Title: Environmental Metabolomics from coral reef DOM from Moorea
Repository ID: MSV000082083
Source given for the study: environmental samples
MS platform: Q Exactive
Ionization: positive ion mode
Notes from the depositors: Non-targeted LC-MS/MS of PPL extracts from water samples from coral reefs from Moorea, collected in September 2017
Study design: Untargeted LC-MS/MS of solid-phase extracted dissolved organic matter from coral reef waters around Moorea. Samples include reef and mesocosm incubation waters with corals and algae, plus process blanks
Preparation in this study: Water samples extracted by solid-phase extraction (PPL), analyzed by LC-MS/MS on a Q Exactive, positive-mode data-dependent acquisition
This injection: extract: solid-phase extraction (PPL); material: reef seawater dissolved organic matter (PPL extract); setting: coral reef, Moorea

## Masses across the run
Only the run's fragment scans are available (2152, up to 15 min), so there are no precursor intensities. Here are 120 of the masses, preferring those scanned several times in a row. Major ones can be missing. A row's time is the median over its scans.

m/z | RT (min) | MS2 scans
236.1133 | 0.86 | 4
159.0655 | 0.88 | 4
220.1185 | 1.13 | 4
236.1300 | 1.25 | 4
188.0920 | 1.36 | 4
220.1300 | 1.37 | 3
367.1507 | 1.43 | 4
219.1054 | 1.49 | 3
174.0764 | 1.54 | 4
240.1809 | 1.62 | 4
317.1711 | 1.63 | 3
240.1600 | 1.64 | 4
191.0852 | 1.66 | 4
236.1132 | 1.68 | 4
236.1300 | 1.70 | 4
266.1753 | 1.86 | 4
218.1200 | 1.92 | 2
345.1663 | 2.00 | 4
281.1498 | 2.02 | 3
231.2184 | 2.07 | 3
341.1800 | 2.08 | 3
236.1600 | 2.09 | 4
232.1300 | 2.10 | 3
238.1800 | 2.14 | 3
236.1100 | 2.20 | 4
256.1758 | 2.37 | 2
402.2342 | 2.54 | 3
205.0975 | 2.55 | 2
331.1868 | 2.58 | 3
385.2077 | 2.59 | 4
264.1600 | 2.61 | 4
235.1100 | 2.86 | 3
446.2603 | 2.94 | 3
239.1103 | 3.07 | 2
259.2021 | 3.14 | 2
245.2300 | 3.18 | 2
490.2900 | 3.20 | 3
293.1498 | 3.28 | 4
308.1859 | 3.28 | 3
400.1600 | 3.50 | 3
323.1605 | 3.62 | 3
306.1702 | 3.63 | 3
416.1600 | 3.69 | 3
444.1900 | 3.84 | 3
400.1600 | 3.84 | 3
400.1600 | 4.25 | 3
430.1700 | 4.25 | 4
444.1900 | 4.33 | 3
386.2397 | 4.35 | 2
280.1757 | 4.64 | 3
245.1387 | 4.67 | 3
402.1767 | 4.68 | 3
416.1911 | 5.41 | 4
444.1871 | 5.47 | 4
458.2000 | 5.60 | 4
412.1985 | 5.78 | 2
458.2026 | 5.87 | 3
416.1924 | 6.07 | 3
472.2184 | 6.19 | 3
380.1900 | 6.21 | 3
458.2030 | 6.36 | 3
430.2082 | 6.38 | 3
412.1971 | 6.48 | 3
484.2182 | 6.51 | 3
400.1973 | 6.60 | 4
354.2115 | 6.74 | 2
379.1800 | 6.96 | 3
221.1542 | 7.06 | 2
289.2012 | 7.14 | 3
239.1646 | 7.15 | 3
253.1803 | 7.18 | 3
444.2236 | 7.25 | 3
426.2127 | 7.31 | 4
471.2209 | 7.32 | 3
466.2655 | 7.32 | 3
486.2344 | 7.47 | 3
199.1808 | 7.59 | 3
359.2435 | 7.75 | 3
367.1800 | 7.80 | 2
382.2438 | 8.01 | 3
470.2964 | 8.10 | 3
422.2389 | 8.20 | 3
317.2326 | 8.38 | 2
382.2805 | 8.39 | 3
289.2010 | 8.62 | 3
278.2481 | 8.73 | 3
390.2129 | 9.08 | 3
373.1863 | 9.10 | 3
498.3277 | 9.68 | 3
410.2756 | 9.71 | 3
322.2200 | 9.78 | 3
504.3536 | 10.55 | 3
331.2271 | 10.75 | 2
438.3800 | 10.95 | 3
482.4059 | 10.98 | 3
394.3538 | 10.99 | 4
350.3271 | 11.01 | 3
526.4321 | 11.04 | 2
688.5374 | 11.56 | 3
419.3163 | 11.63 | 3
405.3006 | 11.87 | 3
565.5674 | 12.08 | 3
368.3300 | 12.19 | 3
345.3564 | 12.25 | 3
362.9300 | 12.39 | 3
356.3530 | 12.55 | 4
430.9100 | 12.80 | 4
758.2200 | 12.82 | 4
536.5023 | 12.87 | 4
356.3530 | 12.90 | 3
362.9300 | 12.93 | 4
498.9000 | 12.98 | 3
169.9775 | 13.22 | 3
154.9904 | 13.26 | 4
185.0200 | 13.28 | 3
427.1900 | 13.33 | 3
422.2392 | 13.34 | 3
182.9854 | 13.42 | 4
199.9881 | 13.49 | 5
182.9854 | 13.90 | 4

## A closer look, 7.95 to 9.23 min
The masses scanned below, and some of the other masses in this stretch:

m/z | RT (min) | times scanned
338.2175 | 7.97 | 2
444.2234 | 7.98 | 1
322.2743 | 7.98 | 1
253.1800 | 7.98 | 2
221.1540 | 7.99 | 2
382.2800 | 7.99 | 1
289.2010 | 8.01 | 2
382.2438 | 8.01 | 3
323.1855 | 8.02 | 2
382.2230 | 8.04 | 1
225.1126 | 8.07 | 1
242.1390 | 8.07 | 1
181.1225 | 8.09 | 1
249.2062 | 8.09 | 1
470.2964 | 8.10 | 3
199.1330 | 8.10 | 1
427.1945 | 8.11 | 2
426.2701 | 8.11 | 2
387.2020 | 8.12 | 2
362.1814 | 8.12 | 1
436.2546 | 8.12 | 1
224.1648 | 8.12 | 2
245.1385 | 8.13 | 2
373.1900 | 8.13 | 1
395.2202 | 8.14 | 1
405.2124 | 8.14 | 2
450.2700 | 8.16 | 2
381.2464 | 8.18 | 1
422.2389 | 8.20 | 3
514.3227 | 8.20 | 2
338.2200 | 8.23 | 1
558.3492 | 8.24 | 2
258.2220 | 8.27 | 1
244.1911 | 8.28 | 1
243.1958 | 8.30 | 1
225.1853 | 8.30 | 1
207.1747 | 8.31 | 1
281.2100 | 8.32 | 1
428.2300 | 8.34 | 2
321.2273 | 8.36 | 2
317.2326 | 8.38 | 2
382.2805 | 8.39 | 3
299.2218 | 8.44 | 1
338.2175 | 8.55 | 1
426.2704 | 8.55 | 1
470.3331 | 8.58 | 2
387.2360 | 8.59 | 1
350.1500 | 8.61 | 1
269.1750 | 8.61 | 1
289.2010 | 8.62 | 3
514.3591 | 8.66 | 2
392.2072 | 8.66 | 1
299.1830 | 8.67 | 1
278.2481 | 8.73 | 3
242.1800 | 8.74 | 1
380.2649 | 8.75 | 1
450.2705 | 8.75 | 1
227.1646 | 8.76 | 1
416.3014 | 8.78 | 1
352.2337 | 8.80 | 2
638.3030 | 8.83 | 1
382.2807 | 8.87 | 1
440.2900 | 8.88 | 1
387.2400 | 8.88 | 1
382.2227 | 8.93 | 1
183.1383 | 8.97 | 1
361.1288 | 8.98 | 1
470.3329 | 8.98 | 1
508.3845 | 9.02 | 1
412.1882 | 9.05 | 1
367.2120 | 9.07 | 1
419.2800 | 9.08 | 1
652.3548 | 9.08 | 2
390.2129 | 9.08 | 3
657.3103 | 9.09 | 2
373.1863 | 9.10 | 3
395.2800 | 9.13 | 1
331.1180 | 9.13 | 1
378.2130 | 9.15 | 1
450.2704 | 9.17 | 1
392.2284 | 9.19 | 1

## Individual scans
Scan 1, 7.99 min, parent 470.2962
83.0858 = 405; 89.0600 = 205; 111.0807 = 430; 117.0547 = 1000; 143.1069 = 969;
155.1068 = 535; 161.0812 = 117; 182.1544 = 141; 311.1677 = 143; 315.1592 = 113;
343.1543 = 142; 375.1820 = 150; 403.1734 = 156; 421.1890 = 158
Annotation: C21H44NO10+; most likely C21H40O10 as [M+NH4]+. No structure assigned.
Fragment ions: m/z 182.1544 C11H20NO+ | m/z 161.0812 C7H13O4+ | m/z 155.1068 C9H15O2+ | m/z 143.1069 C8H15O2+ | m/z 117.0547 C5H9O3+ | m/z 111.0807 C7H11O+ | m/z 89.0600 C4H9O2+ | m/z 83.0858 C6H11+

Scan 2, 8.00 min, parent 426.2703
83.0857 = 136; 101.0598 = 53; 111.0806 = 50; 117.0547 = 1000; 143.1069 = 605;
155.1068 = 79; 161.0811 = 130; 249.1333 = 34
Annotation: C19H40NO9+; most likely C19H36O9 as [M+NH4]+. No structure assigned.
Fragment ions: m/z 161.0811 C7H13O4+ | m/z 155.1068 C9H15O2+ | m/z 143.1069 C8H15O2+ | m/z 117.0547 C5H9O3+ | m/z 111.0806 C7H11O+ | m/z 101.0598 C5H9O2+ | m/z 83.0857 C6H11+
Chance of each structure for C19H36O9 [M+NH4]+: COC(=O)CCCCCCOCCOCCOCCOCCOCC(=O)OC (in silico), p=0.11 | other, p=0.89

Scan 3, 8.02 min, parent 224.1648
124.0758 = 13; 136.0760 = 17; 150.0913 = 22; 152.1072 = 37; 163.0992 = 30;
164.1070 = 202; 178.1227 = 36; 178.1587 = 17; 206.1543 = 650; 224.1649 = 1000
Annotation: C13H22NO2+; most likely C13H21NO2 as [M+H]+. No structure assigned.
Fragment ions: m/z 224.1649 C13H22NO2+ (precursor) | m/z 206.1543 C13H20NO+ | m/z 178.1227 C11H16NO+ | m/z 164.1070 C10H14NO+ | m/z 152.1072 C9H14NO+

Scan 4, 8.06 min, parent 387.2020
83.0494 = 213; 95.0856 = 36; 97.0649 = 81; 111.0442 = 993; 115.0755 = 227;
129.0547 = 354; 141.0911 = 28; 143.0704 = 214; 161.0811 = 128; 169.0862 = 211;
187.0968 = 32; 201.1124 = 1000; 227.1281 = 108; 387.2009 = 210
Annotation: Ion formula probably C19H31O8+.
Fragment ions: m/z 387.2009 C19H31O8+ (precursor) | m/z 227.1281 C12H19O4+ | m/z 201.1124 C10H17O4+ | m/z 169.0862 C9H13O3+ | m/z 161.0811 C7H13O4+ | m/z 143.0704 C7H11O3+ | m/z 129.0547 C6H9O3+ | m/z 115.0755 C6H11O2+ | m/z 111.0442 C6H7O2+ | m/z 97.0649 C6H9O+ | m/z 83.0494 C5H7O+

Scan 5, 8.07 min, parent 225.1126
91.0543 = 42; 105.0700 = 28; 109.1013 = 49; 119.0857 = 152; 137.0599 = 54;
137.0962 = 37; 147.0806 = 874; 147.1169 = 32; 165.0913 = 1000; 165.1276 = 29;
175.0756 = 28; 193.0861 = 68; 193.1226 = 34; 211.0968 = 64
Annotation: C12H17O4+; most likely C12H16O4 as [M+H]+. No structure assigned.
Fragment ions: m/z 211.0968 C11H15O4+ | m/z 193.0861 C11H13O3+ | m/z 165.0913 C10H13O2+ | m/z 147.0806 C10H11O+ | m/z 137.0599 C8H9O2+ | m/z 119.0857 C9H11+ | m/z 109.1013 C8H13+ | m/z 91.0543 C7H7+

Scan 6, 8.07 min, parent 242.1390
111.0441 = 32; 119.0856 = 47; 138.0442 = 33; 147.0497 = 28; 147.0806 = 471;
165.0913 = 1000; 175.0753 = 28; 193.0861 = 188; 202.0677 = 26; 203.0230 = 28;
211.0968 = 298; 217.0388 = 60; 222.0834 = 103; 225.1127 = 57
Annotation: Comes out with scan 5, and together they fit one molecule, C12H16O4, as [M+H]+ there and [M+NH4]+ here. The ion is then C12H20NO4+.
Fragment ions: m/z 225.1127 C12H17O4+ | m/z 211.0968 C11H15O4+ | m/z 193.0861 C11H13O3+ | m/z 165.0913 C10H13O2+ | m/z 147.0806 C10H11O+ | m/z 119.0856 C9H11+

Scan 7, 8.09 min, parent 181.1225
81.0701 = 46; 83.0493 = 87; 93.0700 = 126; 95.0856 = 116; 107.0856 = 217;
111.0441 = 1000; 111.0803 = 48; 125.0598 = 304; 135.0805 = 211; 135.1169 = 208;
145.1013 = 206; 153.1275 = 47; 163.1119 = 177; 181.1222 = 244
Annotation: The ion is C11H17O2+.
Fragment ions: m/z 181.1222 C11H17O2+ (precursor) | m/z 163.1119 C11H15O+ | m/z 153.1275 C10H17O+ | m/z 145.1013 C11H13+ | m/z 135.1169 C10H15+ | m/z 135.0805 C9H11O+ | m/z 125.0598 C7H9O2+ | m/z 111.0803 C7H11O+ | m/z 111.0441 C6H7O2+ | m/z 107.0856 C8H11+ | m/z 95.0856 C7H11+ | m/z 93.0700 C7H9+ | m/z 83.0493 C5H7O+ | m/z 81.0701 C6H9+

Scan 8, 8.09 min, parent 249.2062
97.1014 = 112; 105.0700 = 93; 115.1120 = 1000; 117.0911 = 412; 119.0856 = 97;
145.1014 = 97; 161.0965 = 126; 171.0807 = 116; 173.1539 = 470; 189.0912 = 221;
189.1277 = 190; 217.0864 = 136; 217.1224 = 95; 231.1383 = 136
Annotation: C13H29O4+; most likely C13H28O4 as [M+H]+. No structure assigned.
Fragment ions: m/z 173.1539 C10H21O2+ | m/z 119.0856 C9H11+ | m/z 117.0911 C6H13O2+ | m/z 115.1120 C7H15O+ | m/z 105.0700 C8H9+ | m/z 97.1014 C7H13+

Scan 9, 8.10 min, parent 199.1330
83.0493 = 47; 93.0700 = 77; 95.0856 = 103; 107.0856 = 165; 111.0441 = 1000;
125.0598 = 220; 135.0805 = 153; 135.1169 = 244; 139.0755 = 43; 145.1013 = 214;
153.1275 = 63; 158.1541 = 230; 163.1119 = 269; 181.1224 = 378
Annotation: The ion is C11H19O3+.
Fragment ions: m/z 181.1224 C11H17O2+ | m/z 163.1119 C11H15O+ | m/z 153.1275 C10H17O+ | m/z 145.1013 C11H13+ | m/z 139.0755 C8H11O2+ | m/z 135.1169 C10H15+ | m/z 135.0805 C9H11O+ | m/z 125.0598 C7H9O2+ | m/z 111.0441 C6H7O2+ | m/z 107.0856 C8H11+ | m/z 95.0856 C7H11+ | m/z 93.0700 C7H9+ | m/z 83.0493 C5H7O+

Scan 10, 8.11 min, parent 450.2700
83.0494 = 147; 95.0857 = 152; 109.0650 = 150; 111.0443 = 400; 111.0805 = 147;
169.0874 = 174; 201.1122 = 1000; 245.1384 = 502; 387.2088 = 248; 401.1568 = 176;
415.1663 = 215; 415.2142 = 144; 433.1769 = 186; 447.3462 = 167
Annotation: Ion formula probably C21H40NO9+.
Fragment ions: m/z 245.1384 C12H21O5+ | m/z 201.1122 C10H17O4+ | m/z 111.0805 C7H11O+ | m/z 111.0443 C6H7O2+ | m/z 109.0650 C7H9O+ | m/z 95.0857 C7H11+ | m/z 83.0494 C5H7O+

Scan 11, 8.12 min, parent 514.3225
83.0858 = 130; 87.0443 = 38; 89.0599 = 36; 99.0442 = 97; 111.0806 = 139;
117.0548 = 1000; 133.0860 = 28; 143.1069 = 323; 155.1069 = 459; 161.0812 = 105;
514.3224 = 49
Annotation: C23H48NO11+; most likely C23H44O11 as [M+NH4]+. No structure assigned.
Fragment ions: m/z 514.3224 C23H48NO11+ (precursor) | m/z 161.0812 C7H13O4+ | m/z 155.1069 C9H15O2+ | m/z 143.1069 C8H15O2+ | m/z 117.0548 C5H9O3+ | m/z 111.0806 C7H11O+ | m/z 99.0442 C5H7O2+ | m/z 83.0858 C6H11+

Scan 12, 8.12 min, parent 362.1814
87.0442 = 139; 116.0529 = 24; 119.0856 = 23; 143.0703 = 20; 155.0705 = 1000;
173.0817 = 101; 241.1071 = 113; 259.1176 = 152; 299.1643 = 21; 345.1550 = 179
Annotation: [M+NH4]+ of C16H24O8; best candidate, uncertain: CC1CC(=O)OC(C)CC(=O)OC(C)CC(=O)OC(C)CC(=O)O1.
Fragment ions: m/z 345.1550 C16H25O8+ | m/z 259.1176 C12H19O6+ | m/z 241.1071 C12H17O5+ | m/z 173.0817 C8H13O4+ | m/z 155.0705 C8H11O3+ | m/z 87.0442 C4H7O2+
Chance of each structure for C16H24O8 [M+NH4]+: CC1CC(=O)OC(C)CC(=O)OC(C)CC(=O)OC(C)CC(=O)O1, p=0.52 | other, p=0.48

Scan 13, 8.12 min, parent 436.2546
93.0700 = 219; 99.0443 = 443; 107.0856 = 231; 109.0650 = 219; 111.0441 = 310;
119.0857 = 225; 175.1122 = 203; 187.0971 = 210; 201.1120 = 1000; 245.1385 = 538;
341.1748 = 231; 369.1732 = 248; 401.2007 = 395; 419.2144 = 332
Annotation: C20H38NO9+; most likely C20H34O9 as [M+NH4]+. No structure assigned.
Fragment ions: m/z 245.1385 C12H21O5+ | m/z 201.1120 C10H17O4+ | m/z 187.0971 C9H15O4+ | m/z 175.1122 C12H15O+ | m/z 119.0857 C9H11+ | m/z 111.0441 C6H7O2+ | m/z 109.0650 C7H9O+ | m/z 107.0856 C8H11+ | m/z 99.0443 C5H7O2+ | m/z 93.0700 C7H9+

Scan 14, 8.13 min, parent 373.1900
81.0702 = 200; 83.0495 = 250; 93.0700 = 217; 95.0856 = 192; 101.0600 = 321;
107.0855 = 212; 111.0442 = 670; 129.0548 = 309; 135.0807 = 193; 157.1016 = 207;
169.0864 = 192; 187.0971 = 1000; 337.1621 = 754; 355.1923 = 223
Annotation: Possibly a dimer of the ion at 187.0971. Low-mass fragments fit 169.0864 C9H13O3+, 157.1016 C12H13+, 135.0807 C9H11O+, 129.0548 C6H9O3+, 111.0442 C6H7O2+, 107.0855 C8H11+, 101.0600 C5H9O2+, 95.0856 C7H11+, 93.0700 C7H9+, 83.0495 C5H7O+, 81.0702 C6H9+. No formula scored well. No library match.

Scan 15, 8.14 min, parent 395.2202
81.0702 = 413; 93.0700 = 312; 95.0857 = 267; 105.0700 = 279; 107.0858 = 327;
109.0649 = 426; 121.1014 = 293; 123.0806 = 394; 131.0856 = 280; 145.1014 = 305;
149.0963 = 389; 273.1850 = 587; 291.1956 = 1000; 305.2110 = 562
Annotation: Low-mass fragments fit 149.0963 C10H13O+, 145.1014 C11H13+, 131.0856 C10H11+, 123.0806 C8H11O+, 121.1014 C9H13+, 109.0649 C7H9O+, 107.0858 C8H11+, 105.0700 C8H9+, 95.0857 C7H11+, 93.0700 C7H9+, 81.0702 C6H9+. Formula candidates: C23H32NaO4+, score 0.09. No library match.

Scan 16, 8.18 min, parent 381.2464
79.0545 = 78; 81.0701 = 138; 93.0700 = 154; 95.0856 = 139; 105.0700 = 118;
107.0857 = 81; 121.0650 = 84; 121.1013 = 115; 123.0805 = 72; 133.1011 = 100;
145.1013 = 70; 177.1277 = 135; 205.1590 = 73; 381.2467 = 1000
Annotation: Formula candidates: C22H37O3S+, score 0.57. Under C22H37O3S+: assigned ions: 205.1590 C14H21O+, 177.1277 C12H17O+, 145.1013 C11H13+, 133.1011 C10H13+, 123.0805 C8H11O+, 121.1013 C9H13+, 121.0650 C8H9O+, 107.0857 C8H11+, 105.0700 C8H9+, 95.0856 C7H11+, 93.0700 C7H9+, 81.0701 C6H9+, 79.0545 C6H7+. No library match.

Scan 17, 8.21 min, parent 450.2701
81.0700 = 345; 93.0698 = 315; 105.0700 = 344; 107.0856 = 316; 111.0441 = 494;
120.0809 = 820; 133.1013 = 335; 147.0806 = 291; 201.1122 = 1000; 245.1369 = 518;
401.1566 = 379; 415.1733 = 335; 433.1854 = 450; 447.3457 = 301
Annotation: Ion formula probably C21H40NO9+. This scan alone may not settle the call.
Fragment ions: m/z 201.1122 C10H17O4+ | m/z 147.0806 C10H11O+ | m/z 133.1013 C10H13+ | m/z 111.0441 C6H7O2+ | m/z 107.0856 C8H11+ | m/z 105.0700 C8H9+ | m/z 93.0698 C7H9+ | m/z 81.0700 C6H9+

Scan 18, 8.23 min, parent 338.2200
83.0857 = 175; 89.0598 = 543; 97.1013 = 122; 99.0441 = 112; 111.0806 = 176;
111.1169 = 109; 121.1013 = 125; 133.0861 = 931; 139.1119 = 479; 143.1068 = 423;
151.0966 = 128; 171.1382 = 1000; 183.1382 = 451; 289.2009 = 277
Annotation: Low-mass fragments fit 171.1382 C10H19O2+, 143.1068 C8H15O2+, 139.1119 C9H15O+, 133.0861 C6H13O3+, 121.1013 C9H13+, 111.1169 C8H15+, 111.0806 C7H11O+, 99.0441 C5H7O2+, 97.1013 C7H13+, 89.0598 C4H9O2+, 83.0857 C6H11+. Often a marker: 133.0861 (polyethylene glycol unit), 89.0598 (polyethylene glycol unit); isomers are possible. No formula scored well. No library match.

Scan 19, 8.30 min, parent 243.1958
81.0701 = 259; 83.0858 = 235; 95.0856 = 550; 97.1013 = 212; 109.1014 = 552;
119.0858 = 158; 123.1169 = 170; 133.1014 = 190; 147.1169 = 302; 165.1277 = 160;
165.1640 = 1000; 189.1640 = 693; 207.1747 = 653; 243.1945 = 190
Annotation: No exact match. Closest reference: 3-hydroxylauric acid, CCCCCCCCCC(O)CC(=O)O ([M+H]+ 217.1798), shifted by +26.0157 (+C2H2). Ion C14H27O3+, neutral C14H26O3. Most simply C2H2 more (two carbons and a double bond), position undetermined. The scaffold is a hypothesis.
Fragment ions: m/z 243.1945 C14H27O3+ (precursor) | m/z 207.1747 C14H23O+ | m/z 189.1640 C14H21+ | m/z 165.1640 C12H21+ | m/z 165.1277 C11H17O+ | m/z 147.1169 C11H15+ | m/z 133.1014 C10H13+ | m/z 123.1169 C9H15+ | m/z 119.0858 C9H11+ | m/z 109.1014 C8H13+ | m/z 97.1013 C7H13+ | m/z 95.0856 C7H11+ | m/z 83.0858 C6H11+ | m/z 81.0701 C6H9+

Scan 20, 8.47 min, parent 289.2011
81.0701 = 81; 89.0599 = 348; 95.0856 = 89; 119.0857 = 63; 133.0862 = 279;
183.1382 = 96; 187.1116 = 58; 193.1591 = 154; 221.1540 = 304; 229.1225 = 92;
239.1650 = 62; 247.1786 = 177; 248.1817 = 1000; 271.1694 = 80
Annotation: Ion formula probably C15H29O5+. Possibly formed in the source.

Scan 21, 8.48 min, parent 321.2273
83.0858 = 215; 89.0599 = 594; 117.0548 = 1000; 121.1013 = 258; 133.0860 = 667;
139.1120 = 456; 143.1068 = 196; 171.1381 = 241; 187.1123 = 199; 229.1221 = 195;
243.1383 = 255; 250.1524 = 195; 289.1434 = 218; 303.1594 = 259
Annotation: C16H33O6+; most likely C16H32O6 as [M+H]+. No structure assigned.
Fragment ions: m/z 171.1381 C10H19O2+ | m/z 143.1068 C8H15O2+ | m/z 139.1120 C9H15O+ | m/z 133.0860 C6H13O3+ | m/z 121.1013 C9H13+ | m/z 117.0548 C5H9O3+ | m/z 89.0599 C4H9O2+ | m/z 83.0858 C6H11+

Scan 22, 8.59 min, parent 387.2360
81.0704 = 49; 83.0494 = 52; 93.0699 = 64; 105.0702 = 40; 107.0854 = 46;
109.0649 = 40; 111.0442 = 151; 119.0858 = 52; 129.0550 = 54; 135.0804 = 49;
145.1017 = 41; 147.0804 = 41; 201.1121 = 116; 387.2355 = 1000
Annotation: C18H36NaO7+; most likely C18H36O7 as [M+Na]+. No structure assigned. Another ion of the same compound would help confirm this.
Fragment ions: m/z 387.2355 C18H36NaO7+ (precursor) | m/z 201.1121 C10H17O4+ | m/z 147.0804 C10H11O+ | m/z 145.1017 C11H13+ | m/z 135.0804 C9H11O+ | m/z 129.0550 C6H9O3+ | m/z 119.0858 C9H11+ | m/z 111.0442 C6H7O2+ | m/z 109.0649 C7H9O+ | m/z 107.0854 C8H11+ | m/z 105.0702 C8H9+ | m/z 93.0699 C7H9+ | m/z 83.0494 C5H7O+ | m/z 81.0704 C6H9+

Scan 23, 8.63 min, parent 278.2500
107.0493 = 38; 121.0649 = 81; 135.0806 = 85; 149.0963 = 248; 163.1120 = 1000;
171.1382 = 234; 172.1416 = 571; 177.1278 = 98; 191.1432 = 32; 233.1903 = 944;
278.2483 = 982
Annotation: Low-mass fragments fit 163.1120 C11H15O+, 149.0963 C10H13O+, 135.0806 C9H11O+. No formula scored well. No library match.

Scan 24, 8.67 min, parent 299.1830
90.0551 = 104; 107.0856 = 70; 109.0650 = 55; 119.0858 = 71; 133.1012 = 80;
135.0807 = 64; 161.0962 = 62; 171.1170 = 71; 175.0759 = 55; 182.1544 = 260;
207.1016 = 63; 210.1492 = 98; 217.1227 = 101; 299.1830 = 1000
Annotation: C14H28NaO5+; most likely C14H28O5 as [M+Na]+. No structure assigned. Another ion of the same compound would help confirm this.
Fragment ions: m/z 299.1830 C14H28NaO5+ (precursor) | m/z 171.1170 C13H15+ | m/z 161.0962 C11H13O+ | m/z 135.0807 C9H11O+ | m/z 133.1012 C10H13+ | m/z 119.0858 C9H11+ | m/z 109.0650 C7H9O+ | m/z 107.0856 C8H11+

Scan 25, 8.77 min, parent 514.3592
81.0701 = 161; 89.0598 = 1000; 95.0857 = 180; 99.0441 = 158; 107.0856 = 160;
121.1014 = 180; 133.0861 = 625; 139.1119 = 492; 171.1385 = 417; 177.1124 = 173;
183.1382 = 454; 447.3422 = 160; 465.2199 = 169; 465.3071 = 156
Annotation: Ion formula probably C24H52NO10+. The call may need more than this one scan.
Fragment ions: m/z 465.3071 C23H45O9+ | m/z 183.1382 C11H19O2+ | m/z 177.1124 C8H17O4+ | m/z 171.1385 C10H19O2+ | m/z 139.1119 C9H15O+ | m/z 133.0861 C6H13O3+ | m/z 121.1014 C9H13+ | m/z 107.0856 C8H11+ | m/z 99.0441 C5H7O2+ | m/z 95.0857 C7H11+ | m/z 89.0598 C4H9O2+ | m/z 81.0701 C6H9+
Chance of each structure for C24H48O10 [M+NH4]+: CCCCCCCC(=O)OCCOCCOCCOCCOCCOCCOCCOCCO, p=0.36 | CCCCC(CC)C(=O)OCCOCCOCCOCCOCCOCCOCCOCCO, p=0.03 | other, p=0.61

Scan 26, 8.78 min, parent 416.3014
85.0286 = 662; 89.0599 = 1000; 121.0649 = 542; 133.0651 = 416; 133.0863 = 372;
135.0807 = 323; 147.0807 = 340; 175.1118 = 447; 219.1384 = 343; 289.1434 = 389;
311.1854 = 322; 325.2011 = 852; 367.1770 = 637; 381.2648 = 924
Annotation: C22H42NO6+; most likely C22H38O6 as [M+NH4]+. No structure assigned.
Fragment ions: m/z 381.2648 C22H37O5+ | m/z 219.1384 C14H19O2+ | m/z 175.1118 C12H15O+ | m/z 147.0807 C10H11O+ | m/z 135.0807 C9H11O+ | m/z 133.0651 C9H9O+ | m/z 121.0649 C8H9O+ | m/z 85.0286 C4H5O2+

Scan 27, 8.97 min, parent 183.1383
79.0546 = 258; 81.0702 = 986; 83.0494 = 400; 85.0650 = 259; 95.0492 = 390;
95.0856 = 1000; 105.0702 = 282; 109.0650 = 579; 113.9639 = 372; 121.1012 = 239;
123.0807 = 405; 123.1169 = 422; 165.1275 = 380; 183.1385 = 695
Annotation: The ion is C11H19O2+.
Fragment ions: m/z 183.1385 C11H19O2+ (precursor) | m/z 165.1275 C11H17O+ | m/z 123.1169 C9H15+ | m/z 123.0807 C8H11O+ | m/z 121.1012 C9H13+ | m/z 109.0650 C7H9O+ | m/z 105.0702 C8H9+ | m/z 95.0856 C7H11+ | m/z 95.0492 C6H7O+ | m/z 85.0650 C5H9O+ | m/z 83.0494 C5H7O+ | m/z 81.0702 C6H9+ | m/z 79.0546 C6H7+

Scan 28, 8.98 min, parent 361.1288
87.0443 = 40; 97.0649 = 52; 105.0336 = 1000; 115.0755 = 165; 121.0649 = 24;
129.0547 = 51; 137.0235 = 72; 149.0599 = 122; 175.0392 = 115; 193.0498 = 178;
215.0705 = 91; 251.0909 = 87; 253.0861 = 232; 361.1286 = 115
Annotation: C19H21O7+; most likely C19H20O7 as [M+H]+. No structure assigned.
Fragment ions: m/z 361.1286 C19H21O7+ (precursor) | m/z 253.0861 C16H13O3+ | m/z 251.0909 C13H15O5+ | m/z 215.0705 C13H11O3+ | m/z 193.0498 C10H9O4+ | m/z 175.0392 C10H7O3+ | m/z 149.0599 C9H9O2+ | m/z 137.0235 C7H5O3+ | m/z 129.0547 C6H9O3+ | m/z 115.0755 C6H11O2+ | m/z 105.0336 C7H5O+ | m/z 97.0649 C6H9O+

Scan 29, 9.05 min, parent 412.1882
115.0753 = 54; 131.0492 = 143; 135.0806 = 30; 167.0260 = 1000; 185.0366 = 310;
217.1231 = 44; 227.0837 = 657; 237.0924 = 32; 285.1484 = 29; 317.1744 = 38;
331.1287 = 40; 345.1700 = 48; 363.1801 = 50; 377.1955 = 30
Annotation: C21H31ClNO5+; most likely C21H27ClO5 as [M+NH4]+. No structure assigned.
Fragment ions: m/z 227.0837 C12H16ClO2+ | m/z 217.1231 C14H17O2+ | m/z 185.0366 C9H10ClO2+ | m/z 167.0260 C9H8ClO+ | m/z 131.0492 C9H7O+ | m/z 115.0753 C6H11O2+
Chance of each structure for C21H27ClO5 [M+NH4]+: CC(C)(c1ccc(OCC(O)CO)cc1)c1ccc(OCC(O)CCl)cc1, p=0.21 | other, p=0.79

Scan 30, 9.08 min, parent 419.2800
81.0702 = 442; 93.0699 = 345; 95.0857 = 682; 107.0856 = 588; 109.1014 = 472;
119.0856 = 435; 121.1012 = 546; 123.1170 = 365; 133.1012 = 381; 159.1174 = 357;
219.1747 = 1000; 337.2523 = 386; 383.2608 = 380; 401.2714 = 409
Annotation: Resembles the [M+H]+ spectrum of terpestacin (CC1=CCC2(C)C(=O)C(=O)C(=C(C)CO)C2CCC(C)C(O)CCC(C)=CCC1, m/z 403.2843); the precursor differs by +O. Likely C25H38O5, observed as [M+H]+. The link is tentative.
Fragment ions: m/z 159.1174 C12H15+ | m/z 133.1012 C10H13+ | m/z 123.1170 C9H15+ | m/z 121.1012 C9H13+ | m/z 119.0856 C9H11+ | m/z 109.1014 C8H13+ | m/z 107.0856 C8H11+ | m/z 95.0857 C7H11+ | m/z 93.0699 C7H9+ | m/z 81.0702 C6H9+

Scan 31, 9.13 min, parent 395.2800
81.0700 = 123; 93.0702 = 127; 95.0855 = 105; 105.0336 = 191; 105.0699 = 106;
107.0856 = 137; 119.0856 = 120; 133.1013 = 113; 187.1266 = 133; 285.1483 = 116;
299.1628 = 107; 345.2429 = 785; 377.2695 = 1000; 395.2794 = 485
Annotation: The ion is C23H39O5+.
Fragment ions: m/z 395.2794 C23H39O5+ (precursor) | m/z 377.2695 C23H37O4+ | m/z 345.2429 C22H33O3+ | m/z 133.1013 C10H13+ | m/z 119.0856 C9H11+ | m/z 107.0856 C8H11+ | m/z 105.0699 C8H9+ | m/z 105.0336 C7H5O+ | m/z 95.0855 C7H11+ | m/z 93.0702 C7H9+ | m/z 81.0700 C6H9+

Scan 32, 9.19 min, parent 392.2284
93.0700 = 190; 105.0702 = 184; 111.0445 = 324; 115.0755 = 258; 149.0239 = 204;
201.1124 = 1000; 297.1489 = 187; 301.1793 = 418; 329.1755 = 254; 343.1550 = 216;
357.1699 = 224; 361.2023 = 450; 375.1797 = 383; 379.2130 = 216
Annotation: C18H34NO8+; most likely C18H30O8 as [M+NH4]+. No structure assigned.
Fragment ions: m/z 201.1124 C10H17O4+ | m/z 149.0239 C8H5O3+ | m/z 115.0755 C6H11O2+ | m/z 111.0445 C6H7O2+ | m/z 105.0702 C8H9+ | m/z 93.0700 C7H9+

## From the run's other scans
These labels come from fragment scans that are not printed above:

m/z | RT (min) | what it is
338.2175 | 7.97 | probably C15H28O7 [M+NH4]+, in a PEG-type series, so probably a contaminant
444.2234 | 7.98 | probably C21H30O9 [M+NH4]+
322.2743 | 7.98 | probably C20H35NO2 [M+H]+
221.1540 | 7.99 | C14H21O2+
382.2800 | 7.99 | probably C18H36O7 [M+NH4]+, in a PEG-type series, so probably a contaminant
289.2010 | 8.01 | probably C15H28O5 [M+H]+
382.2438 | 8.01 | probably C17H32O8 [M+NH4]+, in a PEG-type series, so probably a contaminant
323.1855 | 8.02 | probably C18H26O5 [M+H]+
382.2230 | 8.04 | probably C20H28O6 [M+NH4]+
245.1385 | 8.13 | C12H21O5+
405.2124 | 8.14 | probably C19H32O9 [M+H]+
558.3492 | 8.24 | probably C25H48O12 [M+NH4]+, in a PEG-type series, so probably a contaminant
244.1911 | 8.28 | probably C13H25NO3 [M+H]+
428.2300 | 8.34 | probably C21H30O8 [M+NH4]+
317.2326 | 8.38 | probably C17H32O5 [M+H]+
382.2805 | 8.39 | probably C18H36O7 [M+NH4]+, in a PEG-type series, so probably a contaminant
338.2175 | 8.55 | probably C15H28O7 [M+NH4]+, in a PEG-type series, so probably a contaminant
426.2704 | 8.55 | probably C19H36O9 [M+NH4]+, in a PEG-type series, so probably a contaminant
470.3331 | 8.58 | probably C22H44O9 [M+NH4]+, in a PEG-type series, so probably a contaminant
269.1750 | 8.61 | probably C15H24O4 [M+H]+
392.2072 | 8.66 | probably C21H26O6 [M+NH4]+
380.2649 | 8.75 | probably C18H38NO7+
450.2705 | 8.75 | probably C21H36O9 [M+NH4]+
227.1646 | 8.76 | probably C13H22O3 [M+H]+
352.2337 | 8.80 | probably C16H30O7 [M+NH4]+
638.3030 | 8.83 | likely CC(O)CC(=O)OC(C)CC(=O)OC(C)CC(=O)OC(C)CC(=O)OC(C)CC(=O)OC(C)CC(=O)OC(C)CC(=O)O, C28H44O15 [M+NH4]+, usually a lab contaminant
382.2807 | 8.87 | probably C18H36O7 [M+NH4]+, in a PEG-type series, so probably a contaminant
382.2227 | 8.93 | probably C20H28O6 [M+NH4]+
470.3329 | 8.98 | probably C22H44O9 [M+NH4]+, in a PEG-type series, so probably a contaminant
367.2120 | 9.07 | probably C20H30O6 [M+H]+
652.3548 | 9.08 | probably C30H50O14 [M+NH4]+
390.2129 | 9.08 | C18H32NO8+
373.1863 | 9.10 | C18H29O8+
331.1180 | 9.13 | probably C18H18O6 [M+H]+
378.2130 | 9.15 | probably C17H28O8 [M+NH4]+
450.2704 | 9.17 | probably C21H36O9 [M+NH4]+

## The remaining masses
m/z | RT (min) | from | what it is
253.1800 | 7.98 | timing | probably [M+H-2H2O]+ of the molecule that gives 289.2010 (C15H28O5)
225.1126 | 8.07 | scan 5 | probably C12H16O4 [M+H]+
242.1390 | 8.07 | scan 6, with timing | probably [M+NH4]+ of the molecule that gives 225.1126 (C12H16O4)
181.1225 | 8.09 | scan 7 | C11H17O2+
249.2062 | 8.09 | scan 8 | probably C13H28O4 [M+H]+
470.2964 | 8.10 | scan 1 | probably C21H40O10 [M+NH4]+, in a PEG-type series, so probably a contaminant
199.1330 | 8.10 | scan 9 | C11H19O3+
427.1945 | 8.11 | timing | probably [M+Na]+ of the molecule that gives 405.2124 (C19H32O9)
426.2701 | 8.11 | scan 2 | probably C19H36O9 [M+NH4]+, in a PEG-type series, so probably a contaminant
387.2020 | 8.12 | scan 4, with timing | probably [M+H-H2O]+ of the molecule that gives 405.2124 (C19H32O9)
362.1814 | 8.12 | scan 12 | tentatively CC1CC(=O)OC(C)CC(=O)OC(C)CC(=O)OC(C)CC(=O)O1, C16H24O8 [M+NH4]+
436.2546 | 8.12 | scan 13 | probably C20H34O9 [M+NH4]+
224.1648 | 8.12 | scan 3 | probably C13H21NO2 [M+H]+
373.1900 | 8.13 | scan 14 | unknown
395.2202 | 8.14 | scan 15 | unknown
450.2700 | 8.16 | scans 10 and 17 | tentatively C21H40NO9+
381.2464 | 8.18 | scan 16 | unknown
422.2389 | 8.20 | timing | probably [M+NH4]+ of the molecule that gives 405.2124 (C19H32O9)
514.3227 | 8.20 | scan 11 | probably C23H44O11 [M+NH4]+, in a PEG-type series, so probably a contaminant
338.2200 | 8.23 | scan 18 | unknown
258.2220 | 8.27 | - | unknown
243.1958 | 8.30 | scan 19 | probably C14H26O3 [M+H]+
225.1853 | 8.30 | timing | probably [M+H-H2O]+ of the molecule that gives 243.1958 (C14H26O3)
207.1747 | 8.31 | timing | probably [M+H-2H2O]+ of the molecule that gives 243.1958 (C14H26O3)
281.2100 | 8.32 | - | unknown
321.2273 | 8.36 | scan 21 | probably C16H32O6 [M+H]+
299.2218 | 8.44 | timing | probably [M+H-H2O]+ of the molecule that gives 317.2326 (C17H32O5)
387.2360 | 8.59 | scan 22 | probably C18H36O7 [M+Na]+
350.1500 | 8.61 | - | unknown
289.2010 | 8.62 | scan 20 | tentatively C15H29O5+
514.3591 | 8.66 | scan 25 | tentatively C24H52NO10+, in a PEG-type series, so probably a contaminant
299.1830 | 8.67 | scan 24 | probably C14H28O5 [M+Na]+
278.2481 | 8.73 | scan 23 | unknown
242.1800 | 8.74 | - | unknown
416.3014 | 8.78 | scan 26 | probably C22H38O6 [M+NH4]+
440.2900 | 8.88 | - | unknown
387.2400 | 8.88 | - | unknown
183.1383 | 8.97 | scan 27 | C11H19O2+
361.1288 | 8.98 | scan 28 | probably C19H20O7 [M+H]+
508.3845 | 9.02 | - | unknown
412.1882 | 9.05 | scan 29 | probably C21H27ClO5 [M+NH4]+
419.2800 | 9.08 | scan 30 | probably C25H38O5 [M+H]+
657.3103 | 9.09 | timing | probably [M+Na]+ of the molecule that gives 652.3548 (C30H50O14)
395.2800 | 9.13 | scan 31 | C23H39O5+
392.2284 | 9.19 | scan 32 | probably C18H30O8 [M+NH4]+

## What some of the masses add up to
- At 8.01 min, 2 masses probably come from one molecule, C15H28O5: 289.2010 [M+H]+ and 253.1800 [M+H-2H2O]+.
- At 8.07 min, 2 masses probably come from one molecule, C12H16O4: 225.1126 [M+H]+ and 242.1390 [M+NH4]+.
- At 8.14 min, 4 masses probably come from one molecule, C19H32O9: 405.2124 [M+H]+, 427.1945 [M+Na]+, 422.2389 [M+NH4]+ and 387.2020 [M+H-H2O]+.
- At 8.30 min, 3 masses probably come from one molecule, C14H26O3: 243.1958 [M+H]+, 225.1853 [M+H-H2O]+ and 207.1747 [M+H-2H2O]+.
- At 8.38 min, 2 masses probably come from one molecule, C17H32O5: 317.2326 [M+H]+ and 299.2218 [M+H-H2O]+.
- At 9.08 min, 2 masses probably come from one molecule, C30H50O14: 652.3548 [M+NH4]+ and 657.3103 [M+Na]+.